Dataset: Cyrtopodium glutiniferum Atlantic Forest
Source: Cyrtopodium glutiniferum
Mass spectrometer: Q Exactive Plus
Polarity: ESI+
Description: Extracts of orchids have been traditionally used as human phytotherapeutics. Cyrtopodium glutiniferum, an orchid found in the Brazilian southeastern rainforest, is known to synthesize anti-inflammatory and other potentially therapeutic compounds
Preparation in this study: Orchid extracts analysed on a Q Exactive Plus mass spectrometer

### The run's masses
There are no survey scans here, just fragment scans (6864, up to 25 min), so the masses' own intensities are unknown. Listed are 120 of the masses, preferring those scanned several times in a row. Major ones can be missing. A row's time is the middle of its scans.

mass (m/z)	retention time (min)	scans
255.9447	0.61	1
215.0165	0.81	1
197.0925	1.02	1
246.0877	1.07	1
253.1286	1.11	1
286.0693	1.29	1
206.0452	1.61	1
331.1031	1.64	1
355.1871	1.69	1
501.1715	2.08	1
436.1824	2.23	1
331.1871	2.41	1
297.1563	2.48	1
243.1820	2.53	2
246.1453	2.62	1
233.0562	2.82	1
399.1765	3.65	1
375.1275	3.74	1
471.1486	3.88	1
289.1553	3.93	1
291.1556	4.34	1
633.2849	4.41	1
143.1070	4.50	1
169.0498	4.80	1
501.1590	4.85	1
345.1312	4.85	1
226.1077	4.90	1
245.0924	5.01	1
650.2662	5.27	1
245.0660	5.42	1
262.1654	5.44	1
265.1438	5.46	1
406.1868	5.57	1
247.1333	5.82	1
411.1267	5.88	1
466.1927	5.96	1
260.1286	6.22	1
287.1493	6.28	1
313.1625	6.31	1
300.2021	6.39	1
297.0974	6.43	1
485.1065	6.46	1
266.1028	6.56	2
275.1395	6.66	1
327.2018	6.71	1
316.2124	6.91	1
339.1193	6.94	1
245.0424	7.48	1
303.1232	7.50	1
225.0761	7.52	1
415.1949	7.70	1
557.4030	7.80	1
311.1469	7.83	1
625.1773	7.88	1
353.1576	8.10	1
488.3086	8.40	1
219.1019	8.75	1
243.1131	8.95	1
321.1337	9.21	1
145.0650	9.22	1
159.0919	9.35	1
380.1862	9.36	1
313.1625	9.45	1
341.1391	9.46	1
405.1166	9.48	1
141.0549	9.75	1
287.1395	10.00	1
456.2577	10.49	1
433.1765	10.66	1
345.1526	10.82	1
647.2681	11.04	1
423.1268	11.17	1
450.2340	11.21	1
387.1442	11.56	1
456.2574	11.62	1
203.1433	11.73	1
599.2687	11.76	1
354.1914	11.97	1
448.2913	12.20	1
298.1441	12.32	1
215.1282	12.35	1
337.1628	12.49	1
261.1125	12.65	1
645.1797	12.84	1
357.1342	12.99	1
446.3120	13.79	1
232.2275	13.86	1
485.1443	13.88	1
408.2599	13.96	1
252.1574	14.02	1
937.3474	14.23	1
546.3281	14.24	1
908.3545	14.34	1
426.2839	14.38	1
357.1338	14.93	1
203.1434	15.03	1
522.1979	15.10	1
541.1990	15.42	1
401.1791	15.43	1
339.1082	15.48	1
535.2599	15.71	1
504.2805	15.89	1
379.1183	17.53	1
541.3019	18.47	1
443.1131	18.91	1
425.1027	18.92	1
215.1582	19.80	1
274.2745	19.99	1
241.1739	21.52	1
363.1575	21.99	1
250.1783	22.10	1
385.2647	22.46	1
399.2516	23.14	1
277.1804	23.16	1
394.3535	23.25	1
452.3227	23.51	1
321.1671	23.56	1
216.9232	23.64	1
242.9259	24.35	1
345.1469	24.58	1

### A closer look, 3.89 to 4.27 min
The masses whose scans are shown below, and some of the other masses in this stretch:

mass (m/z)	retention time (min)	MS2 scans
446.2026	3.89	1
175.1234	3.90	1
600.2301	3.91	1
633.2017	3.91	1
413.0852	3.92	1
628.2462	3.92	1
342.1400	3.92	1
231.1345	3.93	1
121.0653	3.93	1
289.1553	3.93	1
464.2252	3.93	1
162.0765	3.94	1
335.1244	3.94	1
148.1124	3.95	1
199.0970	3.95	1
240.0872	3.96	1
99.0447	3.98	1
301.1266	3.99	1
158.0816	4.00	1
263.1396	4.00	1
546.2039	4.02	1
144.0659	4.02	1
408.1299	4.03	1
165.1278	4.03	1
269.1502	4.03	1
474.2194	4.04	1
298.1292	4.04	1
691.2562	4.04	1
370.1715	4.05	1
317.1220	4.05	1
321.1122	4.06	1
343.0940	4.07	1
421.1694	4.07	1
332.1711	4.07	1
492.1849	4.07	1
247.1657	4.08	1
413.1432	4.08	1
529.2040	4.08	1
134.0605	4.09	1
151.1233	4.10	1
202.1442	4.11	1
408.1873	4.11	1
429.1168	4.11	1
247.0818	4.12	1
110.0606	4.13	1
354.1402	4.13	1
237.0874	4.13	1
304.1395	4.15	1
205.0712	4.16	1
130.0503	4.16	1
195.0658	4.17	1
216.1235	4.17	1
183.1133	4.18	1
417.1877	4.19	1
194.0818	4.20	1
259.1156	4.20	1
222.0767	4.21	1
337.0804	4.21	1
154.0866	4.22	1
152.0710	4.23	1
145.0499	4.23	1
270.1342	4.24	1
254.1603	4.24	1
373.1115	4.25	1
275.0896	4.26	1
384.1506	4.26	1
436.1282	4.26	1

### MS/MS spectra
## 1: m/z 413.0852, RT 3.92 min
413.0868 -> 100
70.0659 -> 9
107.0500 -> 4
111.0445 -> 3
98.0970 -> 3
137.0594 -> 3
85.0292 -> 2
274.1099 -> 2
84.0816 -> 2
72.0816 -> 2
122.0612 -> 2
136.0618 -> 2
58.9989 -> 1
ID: By mass alone: 111.0445 C6H7O2+, 107.0500 C7H7O+, 98.0970 C6H12N+, 85.0292 C4H5O2+, 84.0816 C5H10N+, 72.0816 C4H10N+, 70.0659 C4H8N+. Often a marker: 84.0816 (lysine or pipecolate immonium), 70.0659 (proline immonium); isomers are possible.

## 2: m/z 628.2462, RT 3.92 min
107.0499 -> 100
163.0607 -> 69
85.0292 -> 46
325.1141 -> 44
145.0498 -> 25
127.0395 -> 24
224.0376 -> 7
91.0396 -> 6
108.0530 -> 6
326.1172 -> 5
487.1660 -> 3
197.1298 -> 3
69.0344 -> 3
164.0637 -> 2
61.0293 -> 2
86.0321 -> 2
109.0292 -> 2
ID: Ion C25H42NO17+, likely [M+NH4]+ of C25H38O17; structure open.
Annotated peaks:
  m/z 325.1141 C12H21O10+
  m/z 163.0607 C6H11O5+
  m/z 145.0498 C6H9O4+
  m/z 127.0395 C6H7O3+
  m/z 107.0499 C7H7O+
  m/z 91.0396 C3H7O3+
  m/z 85.0292 C4H5O2+

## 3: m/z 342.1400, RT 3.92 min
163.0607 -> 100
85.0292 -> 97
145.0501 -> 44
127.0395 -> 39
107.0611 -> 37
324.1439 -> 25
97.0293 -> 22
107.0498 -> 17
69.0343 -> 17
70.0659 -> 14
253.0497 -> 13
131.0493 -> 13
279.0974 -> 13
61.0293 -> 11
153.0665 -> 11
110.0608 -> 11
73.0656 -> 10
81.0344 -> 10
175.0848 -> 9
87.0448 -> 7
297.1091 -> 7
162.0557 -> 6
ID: Ion formula C12H24NO10+; adduct and structure open.
Annotated peaks:
  m/z 163.0607 C6H11O5+
  m/z 162.0557 C9H8NO2+
  m/z 145.0501 C6H9O4+
  m/z 131.0493 C9H7O+
  m/z 127.0395 C6H7O3+
  m/z 107.0498 C7H7O+
  m/z 97.0293 C5H5O2+
  m/z 87.0448 C4H7O2+
  m/z 85.0292 C4H5O2+
  m/z 81.0344 C5H5O+
  m/z 73.0656 C4H9O+
  m/z 69.0343 C4H5O+
  m/z 61.0293 C2H5O2+

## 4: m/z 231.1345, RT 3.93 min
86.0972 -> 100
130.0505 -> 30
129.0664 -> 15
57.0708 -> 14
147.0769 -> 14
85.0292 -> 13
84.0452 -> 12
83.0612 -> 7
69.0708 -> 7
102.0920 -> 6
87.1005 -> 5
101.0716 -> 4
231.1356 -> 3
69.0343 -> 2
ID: [M+H]+ of C10H18N2O4; a weak lead is valerylglutamine, CCCCC(=O)NC(CCC(N)=O)C(=O)O or something close to it.
Annotated peaks:
  m/z 231.1356 C10H19N2O4+ (precursor)
  m/z 147.0769 C5H11N2O3+ loss of C5H8O
  m/z 130.0505 C5H8NO3+
  m/z 129.0664 C5H9N2O2+
  m/z 102.0920 C5H12NO+
  m/z 101.0716 C4H9N2O+
  m/z 86.0972 C5H12N+
  m/z 85.0292 C4H5O2+
  m/z 84.0452 C4H6NO+
  m/z 83.0612 C4H7N2+
  m/z 69.0708 C5H9+
  m/z 57.0708 C4H9+
Chance of each structure for C10H18N2O4 [M+H]+:
  valerylglutamine, CCCCC(=O)NC(CCC(N)=O)C(=O)O: 0.08
  isovalerylglutamine, CC(C)CC(=O)NC(CCC(N)=O)C(=O)O: 0.04
  something else: 0.88

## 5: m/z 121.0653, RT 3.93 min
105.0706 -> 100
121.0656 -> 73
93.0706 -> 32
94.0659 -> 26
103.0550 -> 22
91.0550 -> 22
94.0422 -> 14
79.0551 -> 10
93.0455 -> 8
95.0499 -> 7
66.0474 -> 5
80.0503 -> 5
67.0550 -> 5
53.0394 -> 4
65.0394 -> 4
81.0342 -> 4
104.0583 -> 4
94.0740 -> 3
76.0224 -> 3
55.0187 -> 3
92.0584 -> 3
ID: Ion formula C8H9O+; adduct and structure open.

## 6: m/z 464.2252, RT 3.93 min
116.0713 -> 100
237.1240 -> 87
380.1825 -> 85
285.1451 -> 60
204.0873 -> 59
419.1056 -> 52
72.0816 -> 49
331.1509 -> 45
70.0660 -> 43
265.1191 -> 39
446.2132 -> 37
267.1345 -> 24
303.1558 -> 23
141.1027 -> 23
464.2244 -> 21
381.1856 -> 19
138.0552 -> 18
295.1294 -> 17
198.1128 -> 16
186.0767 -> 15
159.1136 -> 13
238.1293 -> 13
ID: Ion C19H34N3O10+, likely [M+H]+ of C19H33N3O10; structure open.
Annotated peaks:
  m/z 464.2244 C19H34N3O10+ (precursor)
  m/z 380.1825 C18H26N3O6+
  m/z 331.1509 C14H23N2O7+
  m/z 303.1558 C13H23N2O6+
  m/z 285.1451 C13H21N2O5+
  m/z 267.1345 C13H19N2O4+
  m/z 237.1240 C12H17N2O3+
  m/z 204.0873 C8H14NO5+
  m/z 198.1128 C10H16NO3+
  m/z 186.0767 C8H12NO4+
  m/z 159.1136 C7H15N2O2+
  m/z 141.1027 C7H13N2O+
  m/z 138.0552 C7H8NO2+
  m/z 116.0713 C5H10NO2+
  m/z 72.0816 C4H10N+
  m/z 70.0660 C4H8N+
Chance of each structure for C19H33N3O10 [M+H]+:
  CC(C)C(NC(=O)C(CO)NCC(=O)C(O)C(O)C(O)CO)C(=O)N1CCCC1C(=O)O (in silico): 0.10
  something else: 0.90

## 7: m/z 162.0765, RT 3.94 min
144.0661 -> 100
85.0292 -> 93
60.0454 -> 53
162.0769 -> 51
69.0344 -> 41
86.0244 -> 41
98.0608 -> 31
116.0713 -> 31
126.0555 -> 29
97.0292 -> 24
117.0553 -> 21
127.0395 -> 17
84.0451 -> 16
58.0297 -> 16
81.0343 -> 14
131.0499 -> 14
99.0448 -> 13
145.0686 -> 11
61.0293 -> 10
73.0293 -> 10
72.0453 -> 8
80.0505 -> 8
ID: Ion formula C6H12NO4+; adduct and structure open.
Annotated peaks:
  m/z 162.0769 C6H12NO4+ (precursor)
  m/z 144.0661 C6H10NO3+ loss of H2O
  m/z 127.0395 C6H7O3+ loss of H2O + NH3
  m/z 126.0555 C6H8NO2+ loss of 2 H2O
  m/z 117.0553 C5H9O3+ loss of CH3NO
  m/z 116.0713 C5H10NO2+ loss of CH2O2
  m/z 99.0448 C5H7O2+ loss of CH5NO2
  m/z 98.0608 C5H8NO+ loss of CH2O2 + H2O
  m/z 97.0292 C5H5O2+
  m/z 86.0244 C3H4NO2+ loss of C3H8O2
  m/z 85.0292 C4H5O2+ loss of C2H7NO2
  m/z 84.0451 C4H6NO+ loss of C2H6O3
  m/z 81.0343 C5H5O+
  m/z 80.0505 C5H6N+
  m/z 73.0293 C3H5O2+ loss of C3H7NO2
  m/z 72.0453 C3H6NO+ loss of C3H6O3
  m/z 69.0344 C4H5O+ loss of C2H7NO3
  m/z 61.0293 C2H5O2+
  m/z 60.0454 C2H6NO+
  m/z 58.0297 C2H4NO+
Chance of each structure:
  2-amino-3,4,5,6-tetrahydroxyhexanal, NC(C=O)C(O)C(O)C(O)CO as [M+H-H2O]+: 0.11
  Glucosamine, NC1C(O)OC(CO)C(O)C1O as [M+H-H2O]+: 0.05
  3-amino-2,3-dideoxy-scyllo-inosose, NC1CC(=O)C(O)C(O)C1O as [M+H]+: 0.03
  something else: 0.81

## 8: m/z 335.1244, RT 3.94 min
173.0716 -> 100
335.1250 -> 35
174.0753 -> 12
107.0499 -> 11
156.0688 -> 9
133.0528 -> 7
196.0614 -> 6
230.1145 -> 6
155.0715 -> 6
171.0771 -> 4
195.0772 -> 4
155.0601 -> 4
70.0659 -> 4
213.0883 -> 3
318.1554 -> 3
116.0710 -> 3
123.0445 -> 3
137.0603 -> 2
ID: Ion C16H19N2O6+, likely [M+H]+ of C16H18N2O6; structure open.
Annotated peaks:
  m/z 335.1250 C16H19N2O6+ (precursor)
  m/z 196.0614 C9H10NO4+
  m/z 195.0772 C9H11N2O3+
  m/z 173.0716 C10H9N2O+
  m/z 171.0771 C7H11N2O3+
  m/z 155.0715 C8H11O3+
  m/z 107.0499 C7H7O+
Chance of each structure for C16H18N2O6 [M+H]+:
  OCC1OC(ON=Cc2ccnc3ccccc23)C(O)C(O)C1O: 0.27
  OCC1OC(ON=Cc2ccc3ccccc3n2)C(O)C(O)C1O: 0.05
  something else: 0.68

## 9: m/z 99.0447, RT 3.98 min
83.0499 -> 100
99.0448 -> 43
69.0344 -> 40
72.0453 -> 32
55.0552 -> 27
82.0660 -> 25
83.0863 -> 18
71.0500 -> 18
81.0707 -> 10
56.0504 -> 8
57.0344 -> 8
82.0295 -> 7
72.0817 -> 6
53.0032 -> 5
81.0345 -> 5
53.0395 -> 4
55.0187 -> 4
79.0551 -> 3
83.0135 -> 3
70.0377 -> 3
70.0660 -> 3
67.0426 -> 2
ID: Mass differences fit CO to 71.0500, CH2O to 69.0344, CO2 to 55.0552. By mass alone: 83.0499 C5H7O+.

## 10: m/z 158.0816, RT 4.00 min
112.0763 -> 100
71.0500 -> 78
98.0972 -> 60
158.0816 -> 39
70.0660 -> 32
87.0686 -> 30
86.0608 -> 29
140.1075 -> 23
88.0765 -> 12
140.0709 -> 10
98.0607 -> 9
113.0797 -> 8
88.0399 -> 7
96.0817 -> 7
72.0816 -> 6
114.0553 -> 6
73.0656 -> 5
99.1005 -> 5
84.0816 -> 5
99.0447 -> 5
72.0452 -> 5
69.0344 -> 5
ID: Ion C7H12NO3+, likely [M+H]+ of C7H11NO3; structure open.
Annotated peaks:
  m/z 158.0816 C7H12NO3+ (precursor)
  m/z 140.0709 C7H10NO2+ loss of H2O
  m/z 114.0553 C5H8NO2+ loss of C2H4O
  m/z 112.0763 C6H10NO+ loss of CH2O2
  m/z 99.0447 C5H7O2+ loss of C2H5NO
  m/z 98.0607 C5H8NO+ loss of C2H4O2
  m/z 96.0817 C6H10N+ loss of CH2O3
  m/z 88.0765 C4H10NO+ loss of C3H2O2
  m/z 88.0399 C3H6NO2+ loss of C4H6O
  m/z 86.0608 C4H8NO+ loss of C3H4O2
  m/z 84.0816 C5H10N+ loss of C2H2O3
  m/z 73.0656 C4H9O+ loss of C3H3NO2
  m/z 72.0816 C4H10N+ loss of C3H2O3
  m/z 72.0452 C3H6NO+ loss of C4H6O2
  m/z 71.0500 C4H7O+ loss of C3H5NO2
  m/z 70.0660 C4H8N+ loss of C3H4O3
  m/z 69.0344 C4H5O+ loss of C3H7NO2

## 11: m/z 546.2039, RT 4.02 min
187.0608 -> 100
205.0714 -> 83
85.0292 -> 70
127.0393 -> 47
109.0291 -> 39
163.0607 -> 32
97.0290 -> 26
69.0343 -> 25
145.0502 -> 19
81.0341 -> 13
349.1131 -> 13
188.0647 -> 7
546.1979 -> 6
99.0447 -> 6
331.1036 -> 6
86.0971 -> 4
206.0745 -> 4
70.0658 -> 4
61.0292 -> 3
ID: Ion C20H36NO16+, likely [M+NH4]+ of C20H32O16; structure open.
Annotated peaks:
  m/z 205.0714 C8H13O6+
  m/z 187.0608 C8H11O5+
  m/z 163.0607 C6H11O5+
  m/z 145.0502 C6H9O4+
  m/z 127.0393 C6H7O3+
  m/z 109.0291 C6H5O2+
  m/z 99.0447 C5H7O2+
  m/z 97.0290 C5H5O2+
  m/z 85.0292 C4H5O2+
  m/z 81.0341 C5H5O+
  m/z 69.0343 C4H5O+

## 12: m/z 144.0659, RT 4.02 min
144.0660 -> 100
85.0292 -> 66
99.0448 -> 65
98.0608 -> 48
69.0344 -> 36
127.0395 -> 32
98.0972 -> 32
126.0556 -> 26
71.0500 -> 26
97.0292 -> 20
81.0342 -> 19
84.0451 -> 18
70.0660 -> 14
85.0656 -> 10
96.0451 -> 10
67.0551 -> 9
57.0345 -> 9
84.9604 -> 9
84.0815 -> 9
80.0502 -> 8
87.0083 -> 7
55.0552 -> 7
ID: Ion formula C6H10NO3+; adduct and structure open.
Annotated peaks:
  m/z 144.0660 C6H10NO3+ (precursor)
  m/z 127.0395 C6H7O3+ loss of NH3
  m/z 126.0556 C6H8NO2+ loss of H2O
  m/z 99.0448 C5H7O2+ loss of CH3NO
  m/z 98.0608 C5H8NO+ loss of CH2O2
  m/z 97.0292 C5H5O2+ loss of CH5NO
  m/z 96.0451 C5H6NO+ loss of CH4O2
  m/z 87.0083 C3H3O3+ loss of C3H7N
  m/z 85.0656 C5H9O+ loss of CHNO2
  m/z 85.0292 C4H5O2+ loss of C2H5NO
  m/z 84.0451 C4H6NO+ loss of C2H4O2
  m/z 81.0342 C5H5O+ loss of CH5NO2
  m/z 80.0502 C5H6N+ loss of CH2O2 + H2O
  m/z 71.0500 C4H7O+ loss of C2H3NO2
  m/z 70.0660 C4H8N+ loss of C2H2O3
  m/z 69.0344 C4H5O+ loss of C2H5NO2
  m/z 67.0551 C5H7+ loss of CH3NO3
  m/z 57.0345 C3H5O+ loss of C3H5NO2
  m/z 55.0552 C4H7+ loss of C2H3NO3

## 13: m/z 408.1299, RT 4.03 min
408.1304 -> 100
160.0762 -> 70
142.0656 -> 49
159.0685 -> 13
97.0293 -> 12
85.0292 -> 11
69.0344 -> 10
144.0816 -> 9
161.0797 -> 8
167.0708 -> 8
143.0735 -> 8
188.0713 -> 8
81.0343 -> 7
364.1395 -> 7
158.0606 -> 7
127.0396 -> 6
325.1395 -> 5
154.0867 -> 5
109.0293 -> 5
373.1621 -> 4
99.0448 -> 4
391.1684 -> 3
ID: Ion formula C19H22NO9+; adduct and structure open.
Annotated peaks:
  m/z 408.1304 C19H22NO9+ (precursor)
  m/z 188.0713 C11H10NO2+
  m/z 167.0708 C9H11O3+
  m/z 160.0762 C10H10NO+
  m/z 159.0685 C10H9NO+•
  m/z 158.0606 C10H8NO+
  m/z 154.0867 C8H12NO2+
  m/z 144.0816 C10H10N+
  m/z 143.0735 C10H9N+•
  m/z 142.0656 C10H8N+
  m/z 127.0396 C6H7O3+
  m/z 109.0293 C6H5O2+
  m/z 99.0448 C5H7O2+
  m/z 97.0293 C5H5O2+
  m/z 85.0292 C4H5O2+
  m/z 81.0343 C5H5O+
  m/z 69.0344 C4H5O+

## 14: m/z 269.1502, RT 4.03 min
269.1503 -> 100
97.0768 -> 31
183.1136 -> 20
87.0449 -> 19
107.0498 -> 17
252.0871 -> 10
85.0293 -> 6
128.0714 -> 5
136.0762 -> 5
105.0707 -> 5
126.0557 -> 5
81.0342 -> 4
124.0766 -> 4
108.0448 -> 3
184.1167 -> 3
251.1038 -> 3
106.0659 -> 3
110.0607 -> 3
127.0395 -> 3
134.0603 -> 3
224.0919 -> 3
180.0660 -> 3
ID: Tentative composition C13H21N2O4+.
Annotated peaks:
  m/z 269.1503 C13H21N2O4+ (precursor)
  m/z 183.1136 C9H15N2O2+ loss of C4H6O2
  m/z 180.0660 C9H10NO3+ loss of C4H11NO
  m/z 136.0762 C8H10NO+
  m/z 134.0603 C8H8NO+
  m/z 128.0714 C6H10NO2+
  m/z 127.0395 C6H7O3+
  m/z 126.0557 C6H8NO2+
  m/z 124.0766 C7H10NO+
  m/z 110.0607 C6H8NO+
  m/z 108.0448 C6H6NO+
  m/z 107.0498 C7H7O+
  m/z 106.0659 C7H8N+
  m/z 105.0707 C8H9+
  m/z 97.0768 C5H9N2+
  m/z 87.0449 C4H7O2+
  m/z 85.0293 C4H5O2+
  m/z 81.0342 C5H5O+

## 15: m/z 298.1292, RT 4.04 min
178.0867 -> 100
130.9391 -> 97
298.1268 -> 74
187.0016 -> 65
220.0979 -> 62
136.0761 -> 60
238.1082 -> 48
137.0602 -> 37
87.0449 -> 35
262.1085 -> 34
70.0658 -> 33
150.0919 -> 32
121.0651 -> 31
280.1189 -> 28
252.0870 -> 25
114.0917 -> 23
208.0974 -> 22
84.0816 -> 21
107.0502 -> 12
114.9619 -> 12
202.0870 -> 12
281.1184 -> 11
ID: Mass differences fit H2O to 280.1189, 2 H2O to 262.1085, C2H4O2 to 238.1082, C6H10O5 to 136.0761. By mass alone: 150.0919 C9H12NO+, 136.0761 C8H10NO+, 121.0651 C8H9O+, 114.0917 C6H12NO+, 107.0502 C7H7O+, 87.0449 C4H7O2+, 84.0816 C5H10N+, 70.0658 C4H8N+. Often a marker: 136.0761 (tyrosine immonium), 84.0816 (lysine or pipecolate immonium), 70.0658 (proline immonium); isomers are possible.

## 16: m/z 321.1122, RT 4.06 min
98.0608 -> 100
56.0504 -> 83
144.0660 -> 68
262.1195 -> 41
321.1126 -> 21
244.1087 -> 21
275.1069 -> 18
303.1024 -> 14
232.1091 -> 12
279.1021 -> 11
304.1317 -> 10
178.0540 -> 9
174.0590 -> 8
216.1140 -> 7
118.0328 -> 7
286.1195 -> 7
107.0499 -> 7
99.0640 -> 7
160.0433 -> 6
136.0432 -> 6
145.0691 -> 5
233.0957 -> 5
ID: Ion C12H21N2O6S+, likely [M+H]+ of C12H20N2O6S; structure open.
Annotated peaks:
  m/z 321.1126 C12H21N2O6S+ (precursor)
  m/z 303.1024 C12H19N2O5S+ loss of H2O
  m/z 279.1021 C10H19N2O5S+ loss of C2H2O
  m/z 275.1069 C11H19N2O4S+ loss of CH2O2
  m/z 233.0957 C9H17N2O3S+ loss of C3H4O3
  m/z 178.0540 C6H12NO3S+
  m/z 174.0590 C7H12NO2S+
  m/z 160.0433 C6H10NO2S+
  m/z 144.0660 C6H10NO3+
  m/z 136.0432 C4H10NO2S+
  m/z 118.0328 C4H8NOS+
  m/z 107.0499 C7H7O+
  m/z 98.0608 C5H8NO+
  m/z 56.0504 C3H6N+
Chance of each structure for C12H20N2O6S [M+H]+:
  CC(O)=NC(CCSCCC(N=C(C)O)C(=O)O)C(=O)O (in silico): 0.14
  something else: 0.86

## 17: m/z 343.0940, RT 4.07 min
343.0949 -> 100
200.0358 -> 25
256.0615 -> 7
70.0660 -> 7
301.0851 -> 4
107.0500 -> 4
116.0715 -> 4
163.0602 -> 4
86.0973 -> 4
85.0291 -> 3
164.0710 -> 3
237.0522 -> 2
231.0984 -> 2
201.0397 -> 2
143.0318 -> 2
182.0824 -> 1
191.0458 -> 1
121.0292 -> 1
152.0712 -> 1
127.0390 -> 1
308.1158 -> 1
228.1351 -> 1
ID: Comes out with scan 16, and together they fit one molecule, C12H20N2O6S, as [M+H]+ there and [M+Na]+ here. The ion is then C12H20N2NaO6S+.
Annotated peaks:
  m/z 343.0949 C12H20N2NaO6S+ (precursor)
  m/z 301.0851 C10H18N2NaO5S+ loss of C2H2O
  m/z 237.0522 C5H14N2NaO5S+
  m/z 231.0984 C9H15N2O5+
  m/z 200.0358 C6H11NNaO3S+
  m/z 191.0458 C9H7N2O3+
  m/z 182.0824 C9H12NO3+
  m/z 164.0710 C9H10NO2+
  m/z 163.0602 C6H11O5+
  m/z 152.0712 C8H10NO2+
  m/z 143.0318 C4H8NaO4+
  m/z 127.0390 C6H7O3+
  m/z 121.0292 C7H5O2+
  m/z 116.0715 C5H10NO2+
  m/z 107.0500 C7H7O+
  m/z 86.0973 C5H12N+
  m/z 85.0291 C4H5O2+
  m/z 70.0660 C4H8N+

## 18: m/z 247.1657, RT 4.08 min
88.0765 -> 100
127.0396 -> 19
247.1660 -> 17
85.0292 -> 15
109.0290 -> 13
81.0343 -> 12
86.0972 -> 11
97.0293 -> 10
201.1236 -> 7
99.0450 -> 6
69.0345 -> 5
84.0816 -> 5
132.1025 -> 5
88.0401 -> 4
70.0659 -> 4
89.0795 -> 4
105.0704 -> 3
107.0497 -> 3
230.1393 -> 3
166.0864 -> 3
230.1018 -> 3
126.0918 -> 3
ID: Ion C11H23N2O4+, likely [M+H]+ of C11H22N2O4; structure open.
Annotated peaks:
  m/z 247.1660 C11H23N2O4+ (precursor)
  m/z 201.1236 C9H17N2O3+ loss of C2H6O
  m/z 132.1025 C6H14NO2+
  m/z 127.0396 C6H7O3+
  m/z 109.0290 C6H5O2+
  m/z 99.0450 C5H7O2+
  m/z 97.0293 C5H5O2+
  m/z 88.0765 C4H10NO+
  m/z 88.0401 C3H6NO2+
  m/z 86.0972 C5H12N+
  m/z 85.0292 C4H5O2+
  m/z 84.0816 C5H10N+
  m/z 81.0343 C5H5O+
  m/z 70.0659 C4H8N+
  m/z 69.0345 C4H5O+

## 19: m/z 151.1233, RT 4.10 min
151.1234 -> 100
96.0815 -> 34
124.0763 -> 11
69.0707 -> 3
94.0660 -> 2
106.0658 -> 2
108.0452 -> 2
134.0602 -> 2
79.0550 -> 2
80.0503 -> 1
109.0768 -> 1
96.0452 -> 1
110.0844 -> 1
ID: Ion formula C9H15N2+; adduct and structure open.
Annotated peaks:
  m/z 151.1234 C9H15N2+ (precursor)
  m/z 106.0658 C7H8N+ loss of C2H7N
  m/z 96.0815 C6H10N+ loss of C3H5N
  m/z 94.0660 C6H8N+ loss of C3H7N
  m/z 80.0503 C5H6N+ loss of C4H9N
  m/z 79.0550 C6H7+ loss of C3H8N2
  m/z 69.0707 C5H9+ loss of C4H6N2

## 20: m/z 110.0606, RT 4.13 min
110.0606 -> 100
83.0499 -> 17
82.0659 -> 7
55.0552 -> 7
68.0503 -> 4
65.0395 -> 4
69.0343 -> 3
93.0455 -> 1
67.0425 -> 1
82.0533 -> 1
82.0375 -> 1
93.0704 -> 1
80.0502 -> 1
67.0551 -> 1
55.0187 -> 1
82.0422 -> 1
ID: Ion formula C6H8NO+; adduct and structure open.
Annotated peaks:
  m/z 110.0606 C6H8NO+ (precursor)
  m/z 83.0499 C5H7O+ loss of HCN
  m/z 82.0659 C5H8N+ loss of CO
  m/z 80.0502 C5H6N+ loss of CH2O
  m/z 69.0343 C4H5O+ loss of C2H3N
  m/z 68.0503 C4H6N+ loss of C2H2O
  m/z 67.0551 C5H7+ loss of HNCO
  m/z 65.0395 C5H5+ loss of CH3NO
  m/z 55.0552 C4H7+ loss of C2HNO

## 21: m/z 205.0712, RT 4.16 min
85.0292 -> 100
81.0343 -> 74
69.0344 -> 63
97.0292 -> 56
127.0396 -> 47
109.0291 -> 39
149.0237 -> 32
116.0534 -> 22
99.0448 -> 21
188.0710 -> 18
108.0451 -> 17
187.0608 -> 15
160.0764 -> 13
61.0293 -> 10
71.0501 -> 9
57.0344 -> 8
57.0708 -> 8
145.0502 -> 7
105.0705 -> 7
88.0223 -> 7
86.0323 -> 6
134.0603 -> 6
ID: Ion formula C8H13O6+; adduct and structure open.
Annotated peaks:
  m/z 187.0608 C8H11O5+ loss of H2O
  m/z 145.0502 C6H9O4+ loss of C2H4O2
  m/z 127.0396 C6H7O3+ loss of C2H6O3
  m/z 109.0291 C6H5O2+
  m/z 99.0448 C5H7O2+
  m/z 97.0292 C5H5O2+
  m/z 85.0292 C4H5O2+
  m/z 81.0343 C5H5O+
  m/z 71.0501 C4H7O+
  m/z 69.0344 C4H5O+
  m/z 61.0293 C2H5O2+
  m/z 57.0708 C4H9+
  m/z 57.0344 C3H5O+

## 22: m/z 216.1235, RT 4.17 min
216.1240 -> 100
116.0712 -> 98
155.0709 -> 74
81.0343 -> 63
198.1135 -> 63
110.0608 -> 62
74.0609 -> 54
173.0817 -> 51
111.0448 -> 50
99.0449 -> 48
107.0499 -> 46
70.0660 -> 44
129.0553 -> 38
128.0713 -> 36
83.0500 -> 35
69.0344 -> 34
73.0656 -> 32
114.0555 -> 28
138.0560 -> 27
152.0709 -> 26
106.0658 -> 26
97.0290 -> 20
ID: Ion C10H18NO4+, likely [M+H]+ of C10H17NO4; structure open.
Annotated peaks:
  m/z 216.1240 C10H18NO4+ (precursor)
  m/z 198.1135 C10H16NO3+ loss of H2O
  m/z 173.0817 C8H13O4+ loss of C2H5N
  m/z 155.0709 C8H11O3+ loss of C2H7NO
  m/z 152.0709 C8H10NO2+
  m/z 138.0560 C7H8NO2+
  m/z 129.0553 C6H9O3+ loss of C4H9NO
  m/z 128.0713 C6H10NO2+ loss of C4H8O2
  m/z 116.0712 C5H10NO2+
  m/z 114.0555 C5H8NO2+
  m/z 111.0448 C6H7O2+
  m/z 110.0608 C6H8NO+
  m/z 107.0499 C7H7O+
  m/z 106.0658 C7H8N+
  m/z 99.0449 C5H7O2+
  m/z 97.0290 C5H5O2+
  m/z 83.0500 C5H7O+
  m/z 81.0343 C5H5O+
  m/z 74.0609 C3H8NO+
  m/z 73.0656 C4H9O+
  m/z 70.0660 C4H8N+
  m/z 69.0344 C4H5O+

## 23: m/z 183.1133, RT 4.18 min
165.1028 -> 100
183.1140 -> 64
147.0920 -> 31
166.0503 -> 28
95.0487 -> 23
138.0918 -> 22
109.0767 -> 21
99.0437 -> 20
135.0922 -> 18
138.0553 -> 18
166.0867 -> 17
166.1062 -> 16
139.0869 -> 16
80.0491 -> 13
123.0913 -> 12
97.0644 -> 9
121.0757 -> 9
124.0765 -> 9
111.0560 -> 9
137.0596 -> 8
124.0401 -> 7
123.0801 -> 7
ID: Ion C9H15N2O2+, likely [M+H]+ of C9H14N2O2; structure open.
Annotated peaks:
  m/z 183.1140 C9H15N2O2+ (precursor)
  m/z 166.0867 C9H12NO2+ loss of NH3
  m/z 165.1028 C9H13N2O+ loss of H2O
  m/z 147.0920 C9H11N2+ loss of 2 H2O
  m/z 139.0869 C7H11N2O+ loss of C2H4O
  m/z 138.0918 C8H12NO+ loss of CH3NO
  m/z 138.0553 C7H8NO2+ loss of C2H7N
  m/z 137.0596 C8H9O2+ loss of CH6N2
  m/z 135.0922 C8H11N2+ loss of CH4O2
  m/z 124.0765 C7H10NO+ loss of C2H5NO
  m/z 124.0401 C6H6NO2+ loss of C3H9N
  m/z 123.0801 C8H11O+ loss of CH4N2O
  m/z 121.0757 C7H9N2+ loss of C2H6O2
  m/z 111.0560 C5H7N2O+ loss of C4H8O
  m/z 109.0767 C6H9N2+ loss of C3H6O2
  m/z 99.0437 C5H7O2+ loss of C4H8N2
  m/z 97.0644 C6H9O+ loss of C3H6N2O
  m/z 95.0487 C6H7O+ loss of C3H8N2O
  m/z 80.0491 C5H6N+

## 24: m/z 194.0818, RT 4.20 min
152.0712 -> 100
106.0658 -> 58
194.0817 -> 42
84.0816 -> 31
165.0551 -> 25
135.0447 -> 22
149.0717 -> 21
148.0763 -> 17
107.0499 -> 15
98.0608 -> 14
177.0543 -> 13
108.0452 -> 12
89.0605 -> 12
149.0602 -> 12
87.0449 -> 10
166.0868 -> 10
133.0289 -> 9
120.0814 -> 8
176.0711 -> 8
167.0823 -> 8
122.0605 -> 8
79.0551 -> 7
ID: Ion formula C10H12NO3+; adduct and structure open.
Annotated peaks:
  m/z 194.0817 C10H12NO3+ (precursor)
  m/z 176.0711 C10H10NO2+ loss of H2O
  m/z 166.0868 C9H12NO2+ loss of CO
  m/z 165.0551 C9H9O3+ loss of CH3N
  m/z 152.0712 C8H10NO2+ loss of C2H2O
  m/z 149.0602 C9H9O2+ loss of CH3NO
  m/z 148.0763 C9H10NO+ loss of CH2O2
  m/z 135.0447 C8H7O2+ loss of C2H5NO
  m/z 133.0289 C8H5O2+ loss of C2H7NO
  m/z 122.0605 C7H8NO+ loss of C3H4O2
  m/z 120.0814 C8H10N+ loss of C2H2O3
  m/z 108.0452 C6H6NO+ loss of C4H6O2
  m/z 107.0499 C7H7O+ loss of C3H5NO2
  m/z 106.0658 C7H8N+ loss of C3H4O3
  m/z 98.0608 C5H8NO+ loss of C5H4O2
  m/z 89.0605 C4H9O2+
  m/z 87.0449 C4H7O2+
  m/z 79.0551 C6H7+

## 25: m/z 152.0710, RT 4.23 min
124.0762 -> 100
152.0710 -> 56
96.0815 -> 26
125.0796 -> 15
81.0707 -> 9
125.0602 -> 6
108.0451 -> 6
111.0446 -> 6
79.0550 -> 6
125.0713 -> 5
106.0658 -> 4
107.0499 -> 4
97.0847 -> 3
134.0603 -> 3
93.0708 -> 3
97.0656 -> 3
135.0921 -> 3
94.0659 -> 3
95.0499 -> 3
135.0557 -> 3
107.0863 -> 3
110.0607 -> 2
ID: Ion formula C8H10NO2+; adduct and structure open.
Annotated peaks:
  m/z 152.0710 C8H10NO2+ (precursor)
  m/z 125.0602 C7H9O2+ loss of HCN
  m/z 124.0762 C7H10NO+ loss of CO
  m/z 111.0446 C6H7O2+ loss of C2H3N
  m/z 108.0451 C6H6NO+ loss of C2H4O
  m/z 106.0658 C7H8N+ loss of CH2O2
  m/z 96.0815 C6H10N+ loss of C2O2
  m/z 81.0707 C6H9+ loss of C2HNO2
  m/z 79.0550 C6H7+ loss of C2H3NO2

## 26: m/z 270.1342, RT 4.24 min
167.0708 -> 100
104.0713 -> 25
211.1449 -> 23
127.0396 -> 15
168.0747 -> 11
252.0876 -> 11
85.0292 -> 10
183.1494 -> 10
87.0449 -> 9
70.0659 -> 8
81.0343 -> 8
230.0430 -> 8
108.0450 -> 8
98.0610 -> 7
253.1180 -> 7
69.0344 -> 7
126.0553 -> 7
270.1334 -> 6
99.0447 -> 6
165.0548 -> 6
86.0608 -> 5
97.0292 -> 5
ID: Ion C13H20NO5+, likely [M+H]+ of C13H19NO5; structure open.
Annotated peaks:
  m/z 270.1334 C13H20NO5+ (precursor)
  m/z 167.0708 C9H11O3+
  m/z 165.0548 C9H9O3+
  m/z 127.0396 C6H7O3+
  m/z 126.0553 C6H8NO2+
  m/z 108.0450 C6H6NO+
  m/z 104.0713 C4H10NO2+
  m/z 99.0447 C5H7O2+
  m/z 98.0610 C5H8NO+
  m/z 97.0292 C5H5O2+
  m/z 87.0449 C4H7O2+
  m/z 86.0608 C4H8NO+
  m/z 85.0292 C4H5O2+
  m/z 81.0343 C5H5O+
  m/z 70.0659 C4H8N+
  m/z 69.0344 C4H5O+

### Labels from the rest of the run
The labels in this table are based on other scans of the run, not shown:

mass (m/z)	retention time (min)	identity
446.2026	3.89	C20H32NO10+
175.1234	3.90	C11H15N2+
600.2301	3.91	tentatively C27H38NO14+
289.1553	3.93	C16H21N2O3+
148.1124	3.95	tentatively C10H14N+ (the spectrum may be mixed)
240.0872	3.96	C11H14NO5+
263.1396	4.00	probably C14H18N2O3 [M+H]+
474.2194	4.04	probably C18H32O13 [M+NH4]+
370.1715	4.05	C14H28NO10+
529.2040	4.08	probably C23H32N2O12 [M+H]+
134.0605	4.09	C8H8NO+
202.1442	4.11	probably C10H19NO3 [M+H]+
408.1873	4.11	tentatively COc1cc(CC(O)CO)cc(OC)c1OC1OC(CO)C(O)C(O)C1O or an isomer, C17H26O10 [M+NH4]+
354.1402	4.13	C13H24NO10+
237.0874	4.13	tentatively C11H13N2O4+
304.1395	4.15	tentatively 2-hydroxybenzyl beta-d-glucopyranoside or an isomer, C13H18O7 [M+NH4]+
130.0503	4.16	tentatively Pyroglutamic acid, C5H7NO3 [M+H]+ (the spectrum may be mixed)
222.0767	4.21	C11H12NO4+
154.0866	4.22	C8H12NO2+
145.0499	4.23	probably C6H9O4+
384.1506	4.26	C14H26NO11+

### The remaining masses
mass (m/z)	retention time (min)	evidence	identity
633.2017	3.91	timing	probably [M+Na]+ of the molecule that gives 628.2462 (C25H38O17)
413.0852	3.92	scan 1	no label
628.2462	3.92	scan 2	probably C25H38O17 [M+NH4]+
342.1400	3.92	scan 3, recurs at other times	C12H24NO10+ (perhaps background, or a peak's tail)
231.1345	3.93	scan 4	tentatively valerylglutamine or an isomer, C10H18N2O4 [M+H]+
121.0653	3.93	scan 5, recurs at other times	probably C8H9O+ (perhaps background, or a peak's tail)
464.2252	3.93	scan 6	probably C19H33N3O10 [M+H]+
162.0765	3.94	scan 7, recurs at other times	C6H12NO4+ (perhaps background, or a peak's tail)
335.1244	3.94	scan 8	probably C16H18N2O6 [M+H]+
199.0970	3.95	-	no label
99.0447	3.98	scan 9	no label
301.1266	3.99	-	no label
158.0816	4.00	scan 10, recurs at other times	probably C7H11NO3 [M+H]+ (perhaps background, or a peak's tail)
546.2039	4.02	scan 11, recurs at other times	probably C20H32O16 [M+NH4]+ (perhaps background, or a peak's tail)
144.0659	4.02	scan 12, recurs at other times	C6H10NO3+ (perhaps background, or a peak's tail)
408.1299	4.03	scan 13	C19H22NO9+
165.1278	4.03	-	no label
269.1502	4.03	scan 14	tentatively C13H21N2O4+
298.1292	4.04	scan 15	no label
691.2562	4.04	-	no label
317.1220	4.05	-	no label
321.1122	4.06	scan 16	probably C12H20N2O6S [M+H]+
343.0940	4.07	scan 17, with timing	probably [M+Na]+ of the molecule that gives 321.1122 (C12H20N2O6S)
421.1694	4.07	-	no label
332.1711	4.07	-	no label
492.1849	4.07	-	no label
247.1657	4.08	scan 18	probably C11H22N2O4 [M+H]+
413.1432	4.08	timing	probably [M+Na]+ of the molecule that gives 408.1873 (tentatively COc1cc(CC(O)CO)cc(OC)c1OC1OC(CO)C(O)C(O)C1O or an isomer)
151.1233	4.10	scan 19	C9H15N2+
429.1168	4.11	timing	probably [M+K]+ of the molecule that gives 408.1873 (tentatively COc1cc(CC(O)CO)cc(OC)c1OC1OC(CO)C(O)C(O)C1O or an isomer)
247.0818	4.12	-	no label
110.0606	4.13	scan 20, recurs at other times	C6H8NO+ (perhaps background, or a peak's tail)
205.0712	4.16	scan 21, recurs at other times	C8H13O6+ (perhaps background, or a peak's tail)
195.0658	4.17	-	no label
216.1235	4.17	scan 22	probably C10H17NO4 [M+H]+
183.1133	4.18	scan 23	probably C9H14N2O2 [M+H]+
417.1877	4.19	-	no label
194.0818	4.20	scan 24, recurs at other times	C10H12NO3+ (perhaps background, or a peak's tail)
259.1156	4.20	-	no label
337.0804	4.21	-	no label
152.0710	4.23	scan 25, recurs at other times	C8H10NO2+ (perhaps background, or a peak's tail)
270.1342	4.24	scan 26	probably C13H19NO5 [M+H]+
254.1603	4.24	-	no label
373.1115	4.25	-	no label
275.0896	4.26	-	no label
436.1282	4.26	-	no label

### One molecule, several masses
- At 3.92 min, 2 masses probably come from one molecule, C25H38O17: 628.2462 [M+NH4]+ and 633.2017 [M+Na]+.
- At 4.06 min, 2 masses probably come from one molecule, C12H20N2O6S: 321.1122 [M+H]+ and 343.0940 [M+Na]+.
- At 4.11 min, 3 masses probably come from one molecule, tentatively COc1cc(CC(O)CO)cc(OC)c1OC1OC(CO)C(O)C(O)C1O or an isomer (C17H26O10): 408.1873 [M+NH4]+, 413.1432 [M+Na]+ and 429.1168 [M+K]+.